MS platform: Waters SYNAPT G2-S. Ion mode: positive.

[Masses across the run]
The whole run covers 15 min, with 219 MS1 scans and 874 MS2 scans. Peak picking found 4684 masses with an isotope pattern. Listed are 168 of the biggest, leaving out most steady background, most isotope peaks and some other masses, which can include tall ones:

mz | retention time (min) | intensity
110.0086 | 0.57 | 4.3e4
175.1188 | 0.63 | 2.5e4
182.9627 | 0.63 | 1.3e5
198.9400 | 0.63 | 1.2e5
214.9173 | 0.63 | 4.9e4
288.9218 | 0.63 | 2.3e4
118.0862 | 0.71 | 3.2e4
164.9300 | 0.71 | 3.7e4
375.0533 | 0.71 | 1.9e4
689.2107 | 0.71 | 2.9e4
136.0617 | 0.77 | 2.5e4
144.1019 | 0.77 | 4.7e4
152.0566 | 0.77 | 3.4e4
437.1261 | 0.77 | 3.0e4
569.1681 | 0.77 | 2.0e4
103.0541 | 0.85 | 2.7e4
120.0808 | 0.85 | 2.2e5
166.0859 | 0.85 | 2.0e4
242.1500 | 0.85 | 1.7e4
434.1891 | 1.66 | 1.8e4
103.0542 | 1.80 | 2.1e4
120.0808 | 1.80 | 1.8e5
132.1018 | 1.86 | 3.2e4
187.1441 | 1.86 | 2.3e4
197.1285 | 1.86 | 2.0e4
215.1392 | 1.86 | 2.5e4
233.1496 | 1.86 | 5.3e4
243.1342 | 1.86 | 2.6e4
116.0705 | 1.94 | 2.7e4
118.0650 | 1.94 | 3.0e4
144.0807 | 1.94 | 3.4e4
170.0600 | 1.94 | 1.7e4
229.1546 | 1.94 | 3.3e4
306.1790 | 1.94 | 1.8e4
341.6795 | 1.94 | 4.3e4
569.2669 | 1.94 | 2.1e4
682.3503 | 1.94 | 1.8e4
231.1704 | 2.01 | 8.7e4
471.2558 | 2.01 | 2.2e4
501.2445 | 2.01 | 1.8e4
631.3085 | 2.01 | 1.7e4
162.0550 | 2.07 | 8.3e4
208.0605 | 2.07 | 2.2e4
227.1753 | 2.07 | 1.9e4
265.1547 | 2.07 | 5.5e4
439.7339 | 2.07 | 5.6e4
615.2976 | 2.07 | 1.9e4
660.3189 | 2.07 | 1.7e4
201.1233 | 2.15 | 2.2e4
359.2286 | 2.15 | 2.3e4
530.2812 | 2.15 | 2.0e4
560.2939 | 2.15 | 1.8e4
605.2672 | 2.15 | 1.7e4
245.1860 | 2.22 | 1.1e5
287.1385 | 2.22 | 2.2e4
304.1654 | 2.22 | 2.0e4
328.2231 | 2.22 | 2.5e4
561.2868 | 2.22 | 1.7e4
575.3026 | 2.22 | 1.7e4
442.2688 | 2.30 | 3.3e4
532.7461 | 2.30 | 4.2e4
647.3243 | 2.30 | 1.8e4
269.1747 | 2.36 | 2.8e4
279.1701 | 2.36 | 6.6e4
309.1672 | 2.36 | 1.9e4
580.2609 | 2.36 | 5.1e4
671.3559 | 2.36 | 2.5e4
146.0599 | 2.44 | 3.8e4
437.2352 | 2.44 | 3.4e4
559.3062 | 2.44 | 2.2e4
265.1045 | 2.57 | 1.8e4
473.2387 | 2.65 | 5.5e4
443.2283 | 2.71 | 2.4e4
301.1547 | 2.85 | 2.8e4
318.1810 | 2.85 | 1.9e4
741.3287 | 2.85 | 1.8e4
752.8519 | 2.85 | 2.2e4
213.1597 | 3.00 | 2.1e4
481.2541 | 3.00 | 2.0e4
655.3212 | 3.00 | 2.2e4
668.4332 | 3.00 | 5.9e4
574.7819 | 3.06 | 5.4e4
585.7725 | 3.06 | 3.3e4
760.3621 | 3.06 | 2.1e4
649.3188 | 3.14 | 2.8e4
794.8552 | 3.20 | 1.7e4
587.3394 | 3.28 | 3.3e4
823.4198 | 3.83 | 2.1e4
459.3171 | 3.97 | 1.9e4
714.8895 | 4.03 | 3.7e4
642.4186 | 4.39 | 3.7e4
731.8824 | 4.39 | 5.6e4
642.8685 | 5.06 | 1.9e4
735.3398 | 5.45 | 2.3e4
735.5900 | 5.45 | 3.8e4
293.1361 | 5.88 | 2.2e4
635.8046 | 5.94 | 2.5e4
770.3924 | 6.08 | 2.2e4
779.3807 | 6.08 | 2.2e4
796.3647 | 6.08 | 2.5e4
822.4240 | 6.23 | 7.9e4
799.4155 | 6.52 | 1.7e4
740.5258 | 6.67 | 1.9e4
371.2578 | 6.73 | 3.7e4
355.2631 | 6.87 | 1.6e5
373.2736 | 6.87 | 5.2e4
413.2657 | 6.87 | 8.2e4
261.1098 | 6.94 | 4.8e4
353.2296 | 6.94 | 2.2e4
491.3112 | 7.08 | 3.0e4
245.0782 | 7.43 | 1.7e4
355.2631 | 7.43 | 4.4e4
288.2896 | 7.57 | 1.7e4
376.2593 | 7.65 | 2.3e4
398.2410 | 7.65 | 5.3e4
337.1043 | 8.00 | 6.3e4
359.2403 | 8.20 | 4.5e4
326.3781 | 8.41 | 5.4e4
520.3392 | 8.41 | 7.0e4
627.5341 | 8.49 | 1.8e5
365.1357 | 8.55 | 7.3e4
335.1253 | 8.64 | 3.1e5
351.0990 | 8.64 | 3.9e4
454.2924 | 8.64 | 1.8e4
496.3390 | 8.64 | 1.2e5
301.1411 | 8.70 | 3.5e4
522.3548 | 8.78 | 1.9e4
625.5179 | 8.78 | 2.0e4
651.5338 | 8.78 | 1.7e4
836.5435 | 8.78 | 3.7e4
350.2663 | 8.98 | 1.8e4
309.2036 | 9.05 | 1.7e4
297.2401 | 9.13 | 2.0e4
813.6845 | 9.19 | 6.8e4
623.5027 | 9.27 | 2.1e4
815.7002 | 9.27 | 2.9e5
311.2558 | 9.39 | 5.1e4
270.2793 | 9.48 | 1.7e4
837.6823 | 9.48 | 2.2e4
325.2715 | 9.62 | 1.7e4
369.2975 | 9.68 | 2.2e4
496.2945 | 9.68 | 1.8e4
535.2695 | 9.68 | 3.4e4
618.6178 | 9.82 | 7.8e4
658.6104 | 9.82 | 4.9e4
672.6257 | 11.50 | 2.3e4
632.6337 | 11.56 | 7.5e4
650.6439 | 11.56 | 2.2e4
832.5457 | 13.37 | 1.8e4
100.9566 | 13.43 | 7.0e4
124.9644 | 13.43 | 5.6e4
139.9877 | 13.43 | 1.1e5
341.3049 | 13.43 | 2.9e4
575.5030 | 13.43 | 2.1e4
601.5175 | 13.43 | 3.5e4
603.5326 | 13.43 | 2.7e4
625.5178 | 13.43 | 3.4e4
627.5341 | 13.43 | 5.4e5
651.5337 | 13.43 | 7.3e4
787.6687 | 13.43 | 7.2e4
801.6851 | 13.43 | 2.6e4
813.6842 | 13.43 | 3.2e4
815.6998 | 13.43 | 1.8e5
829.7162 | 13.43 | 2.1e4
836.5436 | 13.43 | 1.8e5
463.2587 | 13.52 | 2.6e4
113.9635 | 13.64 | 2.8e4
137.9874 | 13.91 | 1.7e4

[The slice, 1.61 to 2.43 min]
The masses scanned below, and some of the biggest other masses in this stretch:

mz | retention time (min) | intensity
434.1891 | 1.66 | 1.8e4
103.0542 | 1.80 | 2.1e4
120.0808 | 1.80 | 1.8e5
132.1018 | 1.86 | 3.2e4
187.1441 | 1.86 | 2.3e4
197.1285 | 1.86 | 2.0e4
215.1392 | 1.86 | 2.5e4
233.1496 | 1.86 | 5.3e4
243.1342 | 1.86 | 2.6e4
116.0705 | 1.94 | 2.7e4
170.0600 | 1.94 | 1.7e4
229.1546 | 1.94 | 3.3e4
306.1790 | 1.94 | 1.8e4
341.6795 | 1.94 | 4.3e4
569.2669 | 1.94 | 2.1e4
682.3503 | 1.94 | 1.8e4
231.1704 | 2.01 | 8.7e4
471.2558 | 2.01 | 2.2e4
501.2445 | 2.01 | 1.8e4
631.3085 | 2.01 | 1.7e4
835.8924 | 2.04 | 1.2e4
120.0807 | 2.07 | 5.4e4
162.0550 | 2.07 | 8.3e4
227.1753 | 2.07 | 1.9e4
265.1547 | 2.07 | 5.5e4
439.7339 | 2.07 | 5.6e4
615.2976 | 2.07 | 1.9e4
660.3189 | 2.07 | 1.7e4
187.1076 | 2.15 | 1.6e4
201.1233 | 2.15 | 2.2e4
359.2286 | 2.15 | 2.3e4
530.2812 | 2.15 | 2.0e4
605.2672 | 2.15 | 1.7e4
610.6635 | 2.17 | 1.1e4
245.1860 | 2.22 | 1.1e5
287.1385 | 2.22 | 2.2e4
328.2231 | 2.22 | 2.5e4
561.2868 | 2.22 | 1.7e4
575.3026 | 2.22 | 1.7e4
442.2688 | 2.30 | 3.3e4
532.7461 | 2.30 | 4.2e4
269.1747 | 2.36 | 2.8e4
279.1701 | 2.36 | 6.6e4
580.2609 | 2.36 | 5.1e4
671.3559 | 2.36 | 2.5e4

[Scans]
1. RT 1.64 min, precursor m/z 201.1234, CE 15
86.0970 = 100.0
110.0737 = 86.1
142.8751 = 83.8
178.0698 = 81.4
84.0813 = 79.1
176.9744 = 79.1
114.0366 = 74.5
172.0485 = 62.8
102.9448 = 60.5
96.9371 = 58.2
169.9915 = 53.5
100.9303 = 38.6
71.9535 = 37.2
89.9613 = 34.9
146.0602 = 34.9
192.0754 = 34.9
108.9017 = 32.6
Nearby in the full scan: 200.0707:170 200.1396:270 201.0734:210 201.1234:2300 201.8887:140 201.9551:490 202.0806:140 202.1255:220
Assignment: Best ion formula, uncertain: C9H17N2O3+. This ion alone may not settle the call. Some main peaks are unassigned, so the spectrum may be mixed.

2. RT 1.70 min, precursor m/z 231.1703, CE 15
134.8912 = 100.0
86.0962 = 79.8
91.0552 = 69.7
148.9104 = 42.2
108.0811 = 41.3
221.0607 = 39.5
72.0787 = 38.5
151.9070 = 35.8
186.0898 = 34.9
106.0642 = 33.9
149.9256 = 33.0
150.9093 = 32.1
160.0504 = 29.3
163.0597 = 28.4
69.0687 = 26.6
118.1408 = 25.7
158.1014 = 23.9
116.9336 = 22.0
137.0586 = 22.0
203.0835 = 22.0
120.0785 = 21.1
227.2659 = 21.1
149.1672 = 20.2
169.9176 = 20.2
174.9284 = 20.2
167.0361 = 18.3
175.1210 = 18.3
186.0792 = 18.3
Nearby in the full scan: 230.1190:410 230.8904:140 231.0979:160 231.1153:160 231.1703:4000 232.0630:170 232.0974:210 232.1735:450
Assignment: No annotation.

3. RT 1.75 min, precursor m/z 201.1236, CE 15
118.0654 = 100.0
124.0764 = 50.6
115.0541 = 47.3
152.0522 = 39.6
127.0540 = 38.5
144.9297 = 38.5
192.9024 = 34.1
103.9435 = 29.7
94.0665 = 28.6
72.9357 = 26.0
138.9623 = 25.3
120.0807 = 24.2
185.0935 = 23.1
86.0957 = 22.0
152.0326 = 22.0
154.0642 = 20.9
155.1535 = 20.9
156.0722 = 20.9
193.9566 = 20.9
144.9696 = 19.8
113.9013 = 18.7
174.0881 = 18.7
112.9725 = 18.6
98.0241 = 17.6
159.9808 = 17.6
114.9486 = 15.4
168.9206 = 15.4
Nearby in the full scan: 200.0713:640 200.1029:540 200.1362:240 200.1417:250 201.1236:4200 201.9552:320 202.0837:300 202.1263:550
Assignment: Ranked ion formulas (unconfirmed): C9H17N2O3+ 0.18.

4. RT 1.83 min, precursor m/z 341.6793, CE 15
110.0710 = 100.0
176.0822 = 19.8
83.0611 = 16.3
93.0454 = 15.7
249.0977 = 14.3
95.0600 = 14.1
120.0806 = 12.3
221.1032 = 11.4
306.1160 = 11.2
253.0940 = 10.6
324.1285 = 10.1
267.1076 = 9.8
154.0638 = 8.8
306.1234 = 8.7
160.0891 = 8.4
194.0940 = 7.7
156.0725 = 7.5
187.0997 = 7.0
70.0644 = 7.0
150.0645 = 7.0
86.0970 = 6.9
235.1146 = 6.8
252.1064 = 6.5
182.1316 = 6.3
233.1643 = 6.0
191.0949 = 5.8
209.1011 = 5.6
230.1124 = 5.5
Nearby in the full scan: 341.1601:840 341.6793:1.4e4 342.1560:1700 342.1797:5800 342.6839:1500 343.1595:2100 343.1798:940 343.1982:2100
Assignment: Unassigned. The spectrum may be mixed.

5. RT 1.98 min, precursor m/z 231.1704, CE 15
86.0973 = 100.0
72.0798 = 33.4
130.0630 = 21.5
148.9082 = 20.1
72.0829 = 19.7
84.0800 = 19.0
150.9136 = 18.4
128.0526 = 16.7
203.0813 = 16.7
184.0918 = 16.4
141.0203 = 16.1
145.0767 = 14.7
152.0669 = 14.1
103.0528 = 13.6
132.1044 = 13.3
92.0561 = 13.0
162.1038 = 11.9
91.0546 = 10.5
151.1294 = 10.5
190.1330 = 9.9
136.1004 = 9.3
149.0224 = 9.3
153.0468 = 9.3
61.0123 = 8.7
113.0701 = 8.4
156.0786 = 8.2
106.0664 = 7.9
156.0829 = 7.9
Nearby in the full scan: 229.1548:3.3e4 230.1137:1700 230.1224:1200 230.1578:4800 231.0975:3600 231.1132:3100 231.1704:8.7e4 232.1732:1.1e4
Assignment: Best ion formula, uncertain: C11H23N2O3+. Class: Carboxylic acids and derivatives.
Fragment ions:
- 72.0798 = C4H10N+ loss of C7H13NO3
- 84.0800 = C5H10N+ loss of C6H13NO3
- 86.0973 = C5H12N+ loss of C6H11NO3
- 91.0546 = C7H7+
- 103.0528 = C8H7+
- 106.0664 = C7H8N+
- 113.0701 = C5H9N2O+ loss of C6H14O2
Ranked candidates for C11H22N2O3 [M+H]+:
- 14% Leucylvaline, CC(C)CC(N)C(=O)NC(C(=O)O)C(C)C
- 6% Valylleucine, CC(C)CC(NC(=O)C(N)C(C)C)C(=O)O
- 80% none of these

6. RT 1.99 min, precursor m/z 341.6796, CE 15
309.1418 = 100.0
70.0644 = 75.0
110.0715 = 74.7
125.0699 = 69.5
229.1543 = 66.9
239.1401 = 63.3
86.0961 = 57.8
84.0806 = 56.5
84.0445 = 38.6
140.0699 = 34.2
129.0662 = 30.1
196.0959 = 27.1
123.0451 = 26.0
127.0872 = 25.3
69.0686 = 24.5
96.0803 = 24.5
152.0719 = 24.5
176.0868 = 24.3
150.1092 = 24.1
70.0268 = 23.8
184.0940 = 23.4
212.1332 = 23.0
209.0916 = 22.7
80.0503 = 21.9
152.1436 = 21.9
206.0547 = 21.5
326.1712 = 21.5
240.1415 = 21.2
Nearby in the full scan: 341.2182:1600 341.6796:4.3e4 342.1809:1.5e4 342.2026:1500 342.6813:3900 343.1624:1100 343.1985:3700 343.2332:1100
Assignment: Not annotated.

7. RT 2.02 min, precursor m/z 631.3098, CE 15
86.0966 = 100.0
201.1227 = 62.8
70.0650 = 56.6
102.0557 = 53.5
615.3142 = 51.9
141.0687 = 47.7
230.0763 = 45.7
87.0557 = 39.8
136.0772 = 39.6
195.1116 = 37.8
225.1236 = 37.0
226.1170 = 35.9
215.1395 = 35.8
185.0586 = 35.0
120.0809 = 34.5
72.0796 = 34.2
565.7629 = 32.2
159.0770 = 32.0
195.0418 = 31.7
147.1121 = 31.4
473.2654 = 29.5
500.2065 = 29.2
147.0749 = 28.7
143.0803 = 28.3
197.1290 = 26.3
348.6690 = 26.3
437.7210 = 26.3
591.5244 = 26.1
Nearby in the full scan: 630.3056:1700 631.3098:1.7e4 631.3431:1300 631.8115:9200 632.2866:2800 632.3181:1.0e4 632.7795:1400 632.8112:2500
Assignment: No confident match or formula. The spectrum may be mixed.

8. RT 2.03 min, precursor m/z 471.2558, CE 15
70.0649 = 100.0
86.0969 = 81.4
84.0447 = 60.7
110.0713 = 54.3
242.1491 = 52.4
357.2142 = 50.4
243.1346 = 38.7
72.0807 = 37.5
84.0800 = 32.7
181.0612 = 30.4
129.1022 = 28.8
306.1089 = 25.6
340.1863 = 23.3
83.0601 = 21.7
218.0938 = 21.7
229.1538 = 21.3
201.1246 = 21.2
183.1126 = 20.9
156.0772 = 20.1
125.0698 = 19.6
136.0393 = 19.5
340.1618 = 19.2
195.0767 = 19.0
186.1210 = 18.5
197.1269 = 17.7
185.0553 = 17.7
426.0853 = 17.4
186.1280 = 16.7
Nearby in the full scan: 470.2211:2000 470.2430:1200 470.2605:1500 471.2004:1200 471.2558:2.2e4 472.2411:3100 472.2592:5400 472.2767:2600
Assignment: Best ion formula, uncertain: C20H35N6O7+. The call may need more than this one scan.
Fragment ions:
- 70.0649 = C4H8N+
- 72.0807 = C4H10N+
- 83.0601 = C4H7N2+
- 84.0447 = C4H6NO+
- 84.0800 = C5H10N+
- 86.0969 = C5H12N+
- 110.0713 = C5H8N3+
- 129.1022 = C6H13N2O+
- 136.0393 = C7H6NO2+
- 156.0772 = C6H10N3O2+
- 181.0612 = C8H9N2O3+
- 183.1126 = C9H15N2O2+
- 185.0553 = C7H9N2O4+
- 186.1280 = C13H16N+
- 195.0767 = C9H11N2O3+
- 201.1246 = C9H17N2O3+
- 229.1538 = C11H21N2O3+
- 242.1491 = C11H20N3O3+
- 340.1618 = C14H22N5O5+ loss of C6H13NO2
- 340.1863 = C16H26N3O5+ loss of C4H9N3O2
- 357.2142 = C16H29N4O5+ loss of C4H6N2O2
Ranked candidates for C20H34N6O7 [M+H]+:
- 6% CC(C)CC(NC(=O)C(CCC(N)=O)NC(=O)C1CCCN1C(=O)C(N)CC(N)=O)C(=O)O (in silico)
- 4% CCC(C)C(NC(=O)C(CCC(N)=O)NC(=O)C1CCCN1C(=O)C(N)CC(N)=O)C(=O)O (in silico)
- 90% none of these

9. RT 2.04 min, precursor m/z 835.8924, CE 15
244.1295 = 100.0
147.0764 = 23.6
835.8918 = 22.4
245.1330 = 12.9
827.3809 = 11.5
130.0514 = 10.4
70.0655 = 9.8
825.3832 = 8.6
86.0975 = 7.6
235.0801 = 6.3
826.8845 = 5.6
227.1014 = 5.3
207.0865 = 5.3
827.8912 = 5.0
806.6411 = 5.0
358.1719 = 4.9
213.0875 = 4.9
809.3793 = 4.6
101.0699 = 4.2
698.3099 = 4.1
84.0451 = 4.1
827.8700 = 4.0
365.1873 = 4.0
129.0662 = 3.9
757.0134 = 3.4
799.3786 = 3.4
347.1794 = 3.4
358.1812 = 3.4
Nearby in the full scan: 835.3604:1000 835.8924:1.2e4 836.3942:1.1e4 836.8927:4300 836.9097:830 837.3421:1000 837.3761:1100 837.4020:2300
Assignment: Unassigned. The spectrum may be mixed.

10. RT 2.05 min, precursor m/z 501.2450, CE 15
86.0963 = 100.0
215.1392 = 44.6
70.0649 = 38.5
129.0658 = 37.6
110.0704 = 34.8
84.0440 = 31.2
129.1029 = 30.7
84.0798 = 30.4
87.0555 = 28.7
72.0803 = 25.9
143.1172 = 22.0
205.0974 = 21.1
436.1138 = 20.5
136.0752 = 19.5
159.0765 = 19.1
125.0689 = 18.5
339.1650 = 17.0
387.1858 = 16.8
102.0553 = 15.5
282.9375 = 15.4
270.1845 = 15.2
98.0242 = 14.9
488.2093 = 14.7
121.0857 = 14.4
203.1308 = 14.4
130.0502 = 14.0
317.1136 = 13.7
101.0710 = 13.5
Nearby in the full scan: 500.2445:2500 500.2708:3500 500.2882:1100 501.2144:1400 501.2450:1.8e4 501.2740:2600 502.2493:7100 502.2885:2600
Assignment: Best ion formula, uncertain: C24H33N6O6+. The call may need more than this one scan. The spectrum may be mixed.
Fragment ions:
- 70.0649 = C4H8N+
- 72.0803 = C4H10N+
- 84.0440 = C4H6NO+
- 84.0798 = C5H10N+
- 86.0963 = C5H12N+
- 87.0555 = C3H7N2O+
- 98.0242 = C4H4NO2+
- 101.0710 = C4H9N2O+
- 102.0553 = C4H8NO2+
- 110.0704 = C5H8N3+
- 121.0857 = C5H13O3+
- 129.0658 = C5H9N2O2+
- 129.1029 = C6H13N2O+
- 130.0502 = C5H8NO3+
- 136.0752 = C8H10NO+
- 143.1172 = C7H15N2O+
- 159.0765 = C6H11N2O3+
- 205.0974 = C11H13N2O2+
- 215.1392 = C10H19N2O3+
- 270.1845 = C18H24NO+
- 317.1136 = C16H17N2O5+ loss of C8H16N4O
- 339.1650 = C15H23N4O5+ loss of C9H10N2O
Ranked candidates for C24H32N6O6 [M+H]+:
- 11% CC(O)C(NC(=O)C(N)Cc1cnc[nH]1)C(=O)N1CCCC1C(=O)NC(Cc1ccccc1)C(=O)O (in silico)
- 89% none of these

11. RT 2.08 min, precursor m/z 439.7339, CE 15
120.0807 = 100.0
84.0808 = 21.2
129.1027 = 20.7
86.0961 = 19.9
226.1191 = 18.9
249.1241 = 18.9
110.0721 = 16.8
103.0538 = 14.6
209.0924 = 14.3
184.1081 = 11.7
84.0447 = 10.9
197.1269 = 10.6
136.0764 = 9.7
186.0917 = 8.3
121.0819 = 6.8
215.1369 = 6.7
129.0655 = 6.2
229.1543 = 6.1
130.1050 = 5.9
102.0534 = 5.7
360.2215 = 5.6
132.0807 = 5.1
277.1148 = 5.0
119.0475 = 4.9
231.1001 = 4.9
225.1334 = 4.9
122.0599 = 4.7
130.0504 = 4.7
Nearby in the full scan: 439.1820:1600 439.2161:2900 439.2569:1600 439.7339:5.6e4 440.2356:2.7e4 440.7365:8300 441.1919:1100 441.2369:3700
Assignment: No confident match or formula.

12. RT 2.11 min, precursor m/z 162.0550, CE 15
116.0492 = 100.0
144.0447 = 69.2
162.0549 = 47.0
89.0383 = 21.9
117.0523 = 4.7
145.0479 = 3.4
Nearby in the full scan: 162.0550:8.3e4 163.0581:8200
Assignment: C9H8NO2+; most likely C9H7NO2 as [M+H]+. No structure assigned. Class: Quinolines and derivatives.
Fragment ions:
- 89.0383 = C7H5+ loss of C2H3NO2
- 116.0492 = C8H6N+ loss of CH2O2
- 144.0447 = C9H6NO+ loss of H2O
- 162.0549 = C9H8NO2+ precursor

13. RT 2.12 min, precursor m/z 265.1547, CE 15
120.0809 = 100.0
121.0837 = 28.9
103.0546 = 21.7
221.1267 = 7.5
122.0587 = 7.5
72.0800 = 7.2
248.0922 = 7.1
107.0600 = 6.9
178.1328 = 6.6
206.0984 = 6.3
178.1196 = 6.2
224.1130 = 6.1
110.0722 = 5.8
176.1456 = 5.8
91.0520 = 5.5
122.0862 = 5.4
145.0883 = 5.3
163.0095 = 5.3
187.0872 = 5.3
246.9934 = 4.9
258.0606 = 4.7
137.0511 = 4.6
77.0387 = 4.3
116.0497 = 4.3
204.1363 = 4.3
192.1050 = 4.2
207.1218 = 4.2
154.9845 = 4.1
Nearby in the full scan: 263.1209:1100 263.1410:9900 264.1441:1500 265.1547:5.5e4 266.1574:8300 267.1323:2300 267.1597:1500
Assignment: C14H21N2O3+; most likely C14H20N2O3 as [M+H]+. No structure assigned. Class: Carboxylic acids and derivatives.
Fragment ions:
- 72.0800 = C4H10N+ loss of C10H11NO3
- 77.0387 = C6H5+ loss of C8H16N2O3
- 103.0546 = C8H7+ loss of C6H14N2O3
- 107.0600 = C6H7N2+ loss of C8H14O3
- 116.0497 = C8H6N+ loss of C6H15NO3
- 120.0809 = C8H10N+ loss of C6H11NO3
- 122.0587 = C7H8NO+ loss of C7H13NO2
- 187.0872 = C11H11N2O+
- 221.1267 = C12H17N2O2+ loss of C2H4O
Ranked candidates for C14H20N2O3 [M+H]+:
- 15% Phenylalanylvaline, CC(C)C(NC(=O)C(N)Cc1ccccc1)C(=O)O
- 85% none of these

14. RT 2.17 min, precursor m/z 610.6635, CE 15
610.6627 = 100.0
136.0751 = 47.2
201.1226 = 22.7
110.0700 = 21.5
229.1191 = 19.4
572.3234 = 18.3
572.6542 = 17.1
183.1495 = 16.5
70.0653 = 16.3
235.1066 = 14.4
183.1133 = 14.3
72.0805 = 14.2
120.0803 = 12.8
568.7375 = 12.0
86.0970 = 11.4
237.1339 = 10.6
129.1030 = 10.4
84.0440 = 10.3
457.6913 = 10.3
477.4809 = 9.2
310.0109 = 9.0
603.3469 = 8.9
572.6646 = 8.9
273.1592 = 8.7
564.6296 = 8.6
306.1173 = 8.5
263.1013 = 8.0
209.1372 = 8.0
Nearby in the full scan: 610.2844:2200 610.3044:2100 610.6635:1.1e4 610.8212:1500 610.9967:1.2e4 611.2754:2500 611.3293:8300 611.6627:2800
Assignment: Not annotated. The spectrum may be mixed.

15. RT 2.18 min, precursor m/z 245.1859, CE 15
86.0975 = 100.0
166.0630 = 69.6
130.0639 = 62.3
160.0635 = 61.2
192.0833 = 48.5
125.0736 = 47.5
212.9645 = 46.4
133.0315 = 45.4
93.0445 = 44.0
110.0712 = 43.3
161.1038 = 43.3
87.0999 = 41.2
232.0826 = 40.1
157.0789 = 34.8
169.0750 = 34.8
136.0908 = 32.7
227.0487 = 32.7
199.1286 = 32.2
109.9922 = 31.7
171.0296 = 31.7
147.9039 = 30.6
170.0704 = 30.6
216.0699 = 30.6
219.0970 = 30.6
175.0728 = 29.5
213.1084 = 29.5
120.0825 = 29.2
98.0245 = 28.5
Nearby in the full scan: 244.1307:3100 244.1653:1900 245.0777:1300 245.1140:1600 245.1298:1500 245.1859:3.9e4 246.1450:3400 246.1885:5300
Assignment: Best ion formula, uncertain: C12H25N2O3+. The call may need more than this one scan. Some main peaks are unassigned, so the spectrum may be mixed.

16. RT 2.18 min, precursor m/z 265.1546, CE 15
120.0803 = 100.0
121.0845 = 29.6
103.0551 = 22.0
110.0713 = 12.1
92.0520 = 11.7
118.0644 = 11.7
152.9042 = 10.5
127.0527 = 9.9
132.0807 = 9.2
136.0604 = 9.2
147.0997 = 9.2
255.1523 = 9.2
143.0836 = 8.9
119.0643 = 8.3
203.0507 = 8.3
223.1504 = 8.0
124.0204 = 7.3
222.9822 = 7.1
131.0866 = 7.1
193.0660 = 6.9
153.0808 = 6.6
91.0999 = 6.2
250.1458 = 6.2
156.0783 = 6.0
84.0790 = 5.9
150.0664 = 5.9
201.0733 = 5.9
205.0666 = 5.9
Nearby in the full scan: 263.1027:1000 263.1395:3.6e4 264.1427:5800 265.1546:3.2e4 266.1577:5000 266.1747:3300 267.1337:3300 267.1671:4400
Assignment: Best ion formula, uncertain: C14H21N2O3+.
Fragment ions:
- 103.0551 = C8H7+ loss of C6H14N2O3
- 118.0644 = C8H8N+ loss of C6H13NO3
- 120.0803 = C8H10N+ loss of C6H11NO3
- 131.0866 = C10H11+ loss of C4H10N2O3
- 132.0807 = C9H10N+ loss of C5H11NO3
Ranked candidates for C14H20N2O3 [M+H]+:
- 15% Phenylalanylvaline, CC(C)C(NC(=O)C(N)Cc1ccccc1)C(=O)O
- 85% none of these

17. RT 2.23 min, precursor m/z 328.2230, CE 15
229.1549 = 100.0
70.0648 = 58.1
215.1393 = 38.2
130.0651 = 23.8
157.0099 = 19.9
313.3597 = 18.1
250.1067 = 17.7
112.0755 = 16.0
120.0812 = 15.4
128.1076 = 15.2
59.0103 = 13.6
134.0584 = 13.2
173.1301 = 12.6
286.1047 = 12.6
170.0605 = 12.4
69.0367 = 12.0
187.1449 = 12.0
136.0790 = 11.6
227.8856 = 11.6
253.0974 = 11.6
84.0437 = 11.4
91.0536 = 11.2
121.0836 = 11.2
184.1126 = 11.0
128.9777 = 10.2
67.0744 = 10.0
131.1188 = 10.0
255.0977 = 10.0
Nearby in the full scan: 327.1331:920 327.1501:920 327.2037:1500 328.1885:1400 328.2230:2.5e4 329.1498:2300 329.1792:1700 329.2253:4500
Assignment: Best ion formula, uncertain: C16H30N3O4+.
Fragment ions:
- 70.0648 = C4H8N+
- 84.0437 = C4H6NO+
- 91.0536 = C7H7+
- 112.0755 = C6H10NO+
- 120.0812 = C8H10N+
- 128.1076 = C7H14NO+
- 130.0651 = C9H8N+
- 131.1188 = C6H15N2O+ loss of C10H15NO3
- 170.0605 = C11H8NO+
- 173.1301 = C8H17N2O2+ loss of C8H13NO2
- 184.1126 = C13H14N+
- 187.1449 = C9H19N2O2+ loss of C7H11NO2
- 215.1393 = C10H19N2O3+ loss of C6H11NO
- 229.1549 = C11H21N2O3+ loss of C5H9NO
Ranked candidates for C16H29N3O4 [M+H]+:
- 38% Diprotin B, CC(C)CC(NC(=O)C1CCCN1C(=O)C(N)C(C)C)C(=O)O
- 3% CCC(C)C(NC(=O)C1CCCN1C(=O)C(N)C(C)C)C(=O)O
- 59% none of these

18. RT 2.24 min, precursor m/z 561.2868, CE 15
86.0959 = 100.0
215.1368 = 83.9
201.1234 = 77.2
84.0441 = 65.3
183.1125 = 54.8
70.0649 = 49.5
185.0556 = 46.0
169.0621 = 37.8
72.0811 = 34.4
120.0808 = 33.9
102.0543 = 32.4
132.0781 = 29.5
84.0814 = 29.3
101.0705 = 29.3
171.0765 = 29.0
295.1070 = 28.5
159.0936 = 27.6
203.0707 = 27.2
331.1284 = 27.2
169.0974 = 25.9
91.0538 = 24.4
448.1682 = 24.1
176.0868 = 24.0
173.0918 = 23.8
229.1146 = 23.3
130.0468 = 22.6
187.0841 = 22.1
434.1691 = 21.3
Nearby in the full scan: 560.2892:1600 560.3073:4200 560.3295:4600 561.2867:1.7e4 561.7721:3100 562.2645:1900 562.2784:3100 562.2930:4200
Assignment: Not annotated.

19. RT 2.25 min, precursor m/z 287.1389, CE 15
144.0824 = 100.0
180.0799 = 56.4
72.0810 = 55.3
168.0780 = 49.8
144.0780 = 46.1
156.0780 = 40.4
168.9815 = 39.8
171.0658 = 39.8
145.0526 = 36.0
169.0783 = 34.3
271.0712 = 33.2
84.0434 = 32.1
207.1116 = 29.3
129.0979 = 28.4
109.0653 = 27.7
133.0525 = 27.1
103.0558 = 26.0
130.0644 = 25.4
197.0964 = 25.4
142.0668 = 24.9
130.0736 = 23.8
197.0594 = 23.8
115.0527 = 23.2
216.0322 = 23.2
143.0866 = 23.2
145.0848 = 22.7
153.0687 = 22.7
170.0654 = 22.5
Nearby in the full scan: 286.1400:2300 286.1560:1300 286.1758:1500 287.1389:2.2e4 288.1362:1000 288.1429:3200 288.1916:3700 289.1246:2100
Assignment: Best ion formula, uncertain: C16H19N2O3+.

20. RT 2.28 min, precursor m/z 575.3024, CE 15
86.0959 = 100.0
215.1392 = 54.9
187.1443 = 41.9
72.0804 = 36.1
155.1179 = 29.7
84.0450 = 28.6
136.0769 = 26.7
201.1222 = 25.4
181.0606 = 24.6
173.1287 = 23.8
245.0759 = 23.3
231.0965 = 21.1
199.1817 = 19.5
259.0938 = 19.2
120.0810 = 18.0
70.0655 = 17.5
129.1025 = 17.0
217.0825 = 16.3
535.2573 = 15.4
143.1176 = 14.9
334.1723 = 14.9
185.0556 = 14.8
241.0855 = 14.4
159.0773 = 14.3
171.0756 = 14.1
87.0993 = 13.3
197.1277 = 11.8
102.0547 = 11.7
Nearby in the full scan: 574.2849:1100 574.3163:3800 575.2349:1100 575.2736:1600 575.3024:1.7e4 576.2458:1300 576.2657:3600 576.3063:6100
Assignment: Unassigned.

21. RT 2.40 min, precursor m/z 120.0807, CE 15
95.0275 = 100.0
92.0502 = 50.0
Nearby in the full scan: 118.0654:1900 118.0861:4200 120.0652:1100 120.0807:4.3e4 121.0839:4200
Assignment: This mass peaks at the same time as that of scan 13, which has this ion among its fragments, so it may be a piece formed before the scan. From this scan alone: Best ion formula, uncertain: C8H10N+. Possibly formed in the source.

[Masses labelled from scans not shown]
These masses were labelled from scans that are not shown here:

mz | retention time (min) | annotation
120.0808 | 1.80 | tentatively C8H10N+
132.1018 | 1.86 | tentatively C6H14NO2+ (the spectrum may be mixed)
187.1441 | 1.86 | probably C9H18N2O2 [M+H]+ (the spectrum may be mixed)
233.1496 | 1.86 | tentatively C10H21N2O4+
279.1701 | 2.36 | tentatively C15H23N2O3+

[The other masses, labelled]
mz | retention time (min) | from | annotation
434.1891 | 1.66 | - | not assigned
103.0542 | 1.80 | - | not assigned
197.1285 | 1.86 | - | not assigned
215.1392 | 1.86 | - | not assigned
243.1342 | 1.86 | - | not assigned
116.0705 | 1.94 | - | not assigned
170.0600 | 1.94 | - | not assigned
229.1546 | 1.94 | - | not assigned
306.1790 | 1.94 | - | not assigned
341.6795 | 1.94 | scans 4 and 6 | not assigned
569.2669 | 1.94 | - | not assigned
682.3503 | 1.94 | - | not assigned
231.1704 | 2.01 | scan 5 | tentatively C11H23N2O3+
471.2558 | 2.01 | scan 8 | tentatively C20H35N6O7+
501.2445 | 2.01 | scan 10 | tentatively C24H33N6O6+ (the spectrum may be mixed)
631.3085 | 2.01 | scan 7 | not assigned
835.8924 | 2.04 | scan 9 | not assigned
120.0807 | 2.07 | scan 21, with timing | C8H10N+, probably an in-source fragment of the molecule that gives 265.1547 (C14H20N2O3)
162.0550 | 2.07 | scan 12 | probably C9H7NO2 [M+H]+
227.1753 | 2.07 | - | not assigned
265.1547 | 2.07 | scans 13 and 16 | probably C14H20N2O3 [M+H]+
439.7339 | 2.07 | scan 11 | not assigned
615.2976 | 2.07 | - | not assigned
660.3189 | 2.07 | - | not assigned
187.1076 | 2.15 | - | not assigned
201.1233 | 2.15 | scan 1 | tentatively C9H17N2O3+ (the spectrum may be mixed)
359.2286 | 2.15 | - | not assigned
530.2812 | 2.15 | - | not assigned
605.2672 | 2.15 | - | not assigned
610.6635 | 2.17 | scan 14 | not assigned
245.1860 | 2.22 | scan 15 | tentatively C12H25N2O3+ (the spectrum may be mixed)
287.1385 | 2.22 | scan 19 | tentatively C16H19N2O3+
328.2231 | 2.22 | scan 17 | tentatively C16H30N3O4+
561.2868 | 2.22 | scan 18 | not assigned
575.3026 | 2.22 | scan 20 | not assigned
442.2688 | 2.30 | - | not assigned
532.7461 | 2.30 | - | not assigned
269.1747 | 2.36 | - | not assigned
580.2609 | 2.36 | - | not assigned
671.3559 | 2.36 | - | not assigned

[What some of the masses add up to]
- At 2.07 min, 2 masses probably come from one molecule, C14H20N2O3: 265.1547 [M+H]+ and 120.0807 fragment.